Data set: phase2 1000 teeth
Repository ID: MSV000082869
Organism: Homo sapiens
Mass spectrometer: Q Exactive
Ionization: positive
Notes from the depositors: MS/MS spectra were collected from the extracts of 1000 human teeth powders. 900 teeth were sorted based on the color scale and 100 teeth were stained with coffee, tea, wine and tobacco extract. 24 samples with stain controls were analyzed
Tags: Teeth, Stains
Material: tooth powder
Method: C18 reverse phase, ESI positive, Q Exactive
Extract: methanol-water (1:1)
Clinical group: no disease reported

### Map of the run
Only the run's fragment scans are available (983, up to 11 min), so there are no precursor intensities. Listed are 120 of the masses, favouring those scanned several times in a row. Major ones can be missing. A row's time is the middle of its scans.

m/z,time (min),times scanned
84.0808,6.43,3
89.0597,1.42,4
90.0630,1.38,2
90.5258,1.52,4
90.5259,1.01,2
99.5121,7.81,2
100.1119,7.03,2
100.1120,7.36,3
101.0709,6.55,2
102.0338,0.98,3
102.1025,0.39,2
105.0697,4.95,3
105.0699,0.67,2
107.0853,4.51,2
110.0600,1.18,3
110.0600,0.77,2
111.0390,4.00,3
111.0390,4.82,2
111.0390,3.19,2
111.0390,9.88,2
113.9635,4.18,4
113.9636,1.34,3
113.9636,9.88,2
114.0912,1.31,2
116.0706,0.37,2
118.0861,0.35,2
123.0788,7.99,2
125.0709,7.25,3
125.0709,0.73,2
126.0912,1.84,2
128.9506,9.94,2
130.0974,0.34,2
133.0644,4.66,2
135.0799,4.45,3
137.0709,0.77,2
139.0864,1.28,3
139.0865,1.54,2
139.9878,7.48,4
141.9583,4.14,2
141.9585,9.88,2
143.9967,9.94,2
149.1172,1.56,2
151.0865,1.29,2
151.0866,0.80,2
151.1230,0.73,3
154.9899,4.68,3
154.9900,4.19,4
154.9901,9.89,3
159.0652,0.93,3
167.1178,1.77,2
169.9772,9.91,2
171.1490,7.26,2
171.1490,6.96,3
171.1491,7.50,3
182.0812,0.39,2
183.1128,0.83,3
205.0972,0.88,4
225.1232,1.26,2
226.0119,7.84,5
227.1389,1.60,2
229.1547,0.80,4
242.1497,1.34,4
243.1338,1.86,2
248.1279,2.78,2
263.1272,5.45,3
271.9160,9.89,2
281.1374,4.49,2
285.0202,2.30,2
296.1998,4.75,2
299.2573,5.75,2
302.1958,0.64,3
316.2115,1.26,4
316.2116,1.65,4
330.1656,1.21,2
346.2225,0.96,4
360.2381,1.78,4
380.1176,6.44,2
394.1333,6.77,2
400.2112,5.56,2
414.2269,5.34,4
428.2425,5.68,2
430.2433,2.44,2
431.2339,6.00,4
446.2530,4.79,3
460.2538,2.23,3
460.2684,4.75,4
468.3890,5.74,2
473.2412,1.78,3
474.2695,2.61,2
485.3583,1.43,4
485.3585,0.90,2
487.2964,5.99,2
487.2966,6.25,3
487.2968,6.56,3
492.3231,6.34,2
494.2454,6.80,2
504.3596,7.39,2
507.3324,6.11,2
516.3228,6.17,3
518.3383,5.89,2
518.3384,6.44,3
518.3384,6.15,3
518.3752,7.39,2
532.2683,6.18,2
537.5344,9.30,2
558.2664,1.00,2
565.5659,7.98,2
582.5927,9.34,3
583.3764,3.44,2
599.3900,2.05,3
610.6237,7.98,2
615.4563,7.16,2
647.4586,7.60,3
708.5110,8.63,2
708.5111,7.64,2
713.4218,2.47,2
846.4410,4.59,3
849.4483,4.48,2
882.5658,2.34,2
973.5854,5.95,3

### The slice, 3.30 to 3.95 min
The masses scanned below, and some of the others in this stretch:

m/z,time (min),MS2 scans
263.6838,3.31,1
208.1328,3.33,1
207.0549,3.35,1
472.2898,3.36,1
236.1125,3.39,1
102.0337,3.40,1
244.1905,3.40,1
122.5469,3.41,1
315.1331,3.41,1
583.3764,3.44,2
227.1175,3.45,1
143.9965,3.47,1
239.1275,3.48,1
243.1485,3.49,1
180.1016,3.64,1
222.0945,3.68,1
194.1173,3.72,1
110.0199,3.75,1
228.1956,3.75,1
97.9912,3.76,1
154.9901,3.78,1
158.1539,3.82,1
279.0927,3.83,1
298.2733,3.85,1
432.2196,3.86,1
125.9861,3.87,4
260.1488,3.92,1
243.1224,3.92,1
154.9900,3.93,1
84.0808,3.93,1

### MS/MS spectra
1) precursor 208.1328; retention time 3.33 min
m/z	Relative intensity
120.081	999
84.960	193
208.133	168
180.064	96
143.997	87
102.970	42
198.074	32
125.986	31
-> Tentative composition C12H18NO2+.
Fragment ions: m/z 120.081 C8H10N+ (C4H8O2 lost); m/z 208.133 C12H18NO2+ (precursor)

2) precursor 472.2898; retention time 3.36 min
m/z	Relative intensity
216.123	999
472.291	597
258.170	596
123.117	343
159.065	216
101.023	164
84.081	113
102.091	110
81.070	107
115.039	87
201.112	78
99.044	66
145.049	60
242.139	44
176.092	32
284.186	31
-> Formula candidates: C24H42NO8+ 0.79. If C24H42NO8+: assigned product ions: 258.170 C13H24NO4+, 242.139 C12H20NO4+, 216.123 C10H18NO4+, 201.112 C10H17O4+, 159.065 C7H11O4+, 145.049 C6H9O4+, 123.117 C9H15+, 115.039 C5H7O3+, 101.023 C4H5O3+, 99.044 C5H7O2+, 81.070 C6H9+.

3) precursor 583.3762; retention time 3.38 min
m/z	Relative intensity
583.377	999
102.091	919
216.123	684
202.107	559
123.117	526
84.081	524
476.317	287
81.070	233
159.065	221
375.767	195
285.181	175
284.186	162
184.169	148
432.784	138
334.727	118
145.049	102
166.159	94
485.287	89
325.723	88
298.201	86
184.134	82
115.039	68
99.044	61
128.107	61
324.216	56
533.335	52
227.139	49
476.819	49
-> By mass alone: 166.159 C11H20N+, 123.117 C9H15+, 115.039 C5H7O3+, 102.091 C5H12NO+, 84.081 C5H10N+, 81.070 C6H9+.

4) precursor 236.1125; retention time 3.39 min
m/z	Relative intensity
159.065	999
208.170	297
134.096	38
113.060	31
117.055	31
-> Likely triacetin, CC(=O)OCC(COC(C)=O)OC(C)=O (C9H14O6, [M+NH4]+).
Fragment ions: m/z 159.065 C7H11O4+ (C2H7NO2 lost)
Structure candidates for C9H14O6 [M+NH4]+, most likely first: triacetin, CC(=O)OCC(COC(C)=O)OC(C)=O: 79%; 1,1-diacetyloxypropan-2-yl acetate, CC(=O)OC(C)C(OC(C)=O)OC(C)=O: 6%; [2-acetyloxy-2-(2-oxopropoxy)ethyl] acetate, CC(=O)COC(COC(C)=O)OC(C)=O: 3%; other: 12%

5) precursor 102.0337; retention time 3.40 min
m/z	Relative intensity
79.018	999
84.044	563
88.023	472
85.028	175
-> Unknown.

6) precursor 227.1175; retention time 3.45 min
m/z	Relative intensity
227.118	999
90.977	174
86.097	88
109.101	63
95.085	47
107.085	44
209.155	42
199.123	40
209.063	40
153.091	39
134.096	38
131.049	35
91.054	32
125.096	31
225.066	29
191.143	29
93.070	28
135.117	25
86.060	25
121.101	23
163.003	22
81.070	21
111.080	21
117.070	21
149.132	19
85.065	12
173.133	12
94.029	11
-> Mass differences fit CO to 199.123. By mass alone: 149.132 C11H17+, 135.117 C10H15+, 134.096 C9H12N+, 121.101 C9H13+, 117.070 C9H9+, 109.101 C8H13+, 107.085 C8H11+, 95.085 C7H11+, 93.070 C7H9+, 91.054 C7H7+, 86.097 C5H12N+, 81.070 C6H9+.

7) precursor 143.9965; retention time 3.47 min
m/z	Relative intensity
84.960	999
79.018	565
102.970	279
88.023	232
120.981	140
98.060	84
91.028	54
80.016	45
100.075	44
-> Likely calcium adduct ion: CaC3H6NO3+.

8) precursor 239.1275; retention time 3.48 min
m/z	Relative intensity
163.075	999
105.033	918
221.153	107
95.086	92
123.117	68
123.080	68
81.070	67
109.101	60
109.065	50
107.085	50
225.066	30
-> Formula candidates: C13H19O4+ 0.64. The first would be C13H18O4 as [M+H]+. If C13H19O4+: assigned ions: 163.075 C10H11O2+, 123.117 C9H15+, 123.080 C8H11O+, 109.101 C8H13+, 109.065 C7H9O+, 107.085 C8H11+, 105.033 C7H5O+, 95.086 C7H11+, 81.070 C6H9+.

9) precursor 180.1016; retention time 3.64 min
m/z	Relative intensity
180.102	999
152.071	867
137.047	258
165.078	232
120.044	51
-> [M+H]+ of C10H13NO2; best candidate, uncertain: ethyl 4-(methylamino)benzoate, CCOC(=O)c1ccc(NC)cc1. Likely class: Benzene and substituted derivatives.
Fragment ions: m/z 120.044 C7H6NO+ (C3H8O lost); m/z 137.047 C7H7NO2+•; m/z 152.071 C8H10NO2+ (C2H4 lost); m/z 165.078 C9H11NO2+•; m/z 180.102 C10H14NO2+ (precursor)
Structure candidates for C10H13NO2 [M+H]+, most likely first: ethyl 4-(methylamino)benzoate, CCOC(=O)c1ccc(NC)cc1: 54%; other: 46%

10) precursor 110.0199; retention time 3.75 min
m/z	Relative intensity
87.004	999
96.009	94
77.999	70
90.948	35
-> Reads as inorganic or metal-containing ion. A better scan would help confirm this.

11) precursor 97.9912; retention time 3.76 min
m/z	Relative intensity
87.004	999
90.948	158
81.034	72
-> Likely magnesium adduct ion: MgC2H4NS+. A better scan would help confirm this.

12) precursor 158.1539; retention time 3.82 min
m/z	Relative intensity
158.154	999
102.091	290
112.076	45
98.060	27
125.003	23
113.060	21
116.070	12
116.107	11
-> Likely formula C9H19NO ([M+H]+, ion C9H20NO+). A better scan would help confirm this.
Fragment ions: m/z 102.091 C5H12NO+ (C4H8 lost); m/z 158.154 C9H20NO+ (precursor)

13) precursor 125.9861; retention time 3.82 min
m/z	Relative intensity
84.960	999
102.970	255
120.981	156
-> Likely calcium adduct ion: CaC3H4NO2+.

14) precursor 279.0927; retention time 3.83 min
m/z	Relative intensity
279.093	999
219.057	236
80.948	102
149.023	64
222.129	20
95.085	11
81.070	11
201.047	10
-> Ion formula C18H16OP+; adduct and structure open.

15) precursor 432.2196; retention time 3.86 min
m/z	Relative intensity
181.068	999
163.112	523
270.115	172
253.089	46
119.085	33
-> Likely formula C24H33NO4S ([M+H]+, ion C24H34NO4S+).
Fragment ions: m/z 163.112 C11H15O+; m/z 181.068 C10H13OS+; m/z 253.089 C13H17O3S+; m/z 270.115 C13H20NO3S+

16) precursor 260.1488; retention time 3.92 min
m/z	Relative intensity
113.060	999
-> Tentative composition C12H22NO5+.
Fragment ions: m/z 113.060 C6H9O2+
Structure candidates for C12H18O5 [M+NH4]+, most likely first: C=C(C)C(=O)OCCOCCOC(=O)C(=C)C: 14%; other: 86%

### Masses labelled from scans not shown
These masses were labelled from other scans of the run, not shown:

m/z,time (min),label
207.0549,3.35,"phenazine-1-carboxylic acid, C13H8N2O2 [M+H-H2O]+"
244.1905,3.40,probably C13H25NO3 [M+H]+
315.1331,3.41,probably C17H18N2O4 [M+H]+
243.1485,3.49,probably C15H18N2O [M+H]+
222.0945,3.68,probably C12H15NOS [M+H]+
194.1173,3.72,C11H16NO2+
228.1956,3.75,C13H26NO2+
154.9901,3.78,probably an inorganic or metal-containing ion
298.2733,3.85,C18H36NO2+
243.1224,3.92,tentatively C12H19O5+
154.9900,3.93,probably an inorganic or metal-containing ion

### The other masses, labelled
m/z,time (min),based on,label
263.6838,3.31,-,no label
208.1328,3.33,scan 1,tentatively C12H18NO2+
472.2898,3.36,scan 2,no label
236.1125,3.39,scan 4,"likely triacetin, C9H14O6 [M+NH4]+"
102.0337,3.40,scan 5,no label
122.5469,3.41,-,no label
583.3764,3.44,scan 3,no label
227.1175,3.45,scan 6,no label
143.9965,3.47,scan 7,probably a calcium adduct ion
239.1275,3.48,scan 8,no label
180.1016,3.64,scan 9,"tentatively ethyl 4-(methylamino)benzoate, C10H13NO2 [M+H]+"
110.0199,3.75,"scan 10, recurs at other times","probably an inorganic or metal-containing ion (perhaps background, or a peak's tail)"
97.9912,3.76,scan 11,probably a magnesium adduct ion
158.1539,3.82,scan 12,probably C9H19NO [M+H]+
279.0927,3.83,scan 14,probably C18H16OP+
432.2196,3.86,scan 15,probably C24H33NO4S [M+H]+
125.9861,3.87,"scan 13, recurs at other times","probably a calcium adduct ion (perhaps background, or a peak's tail)"
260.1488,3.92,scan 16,tentatively C12H22NO5+
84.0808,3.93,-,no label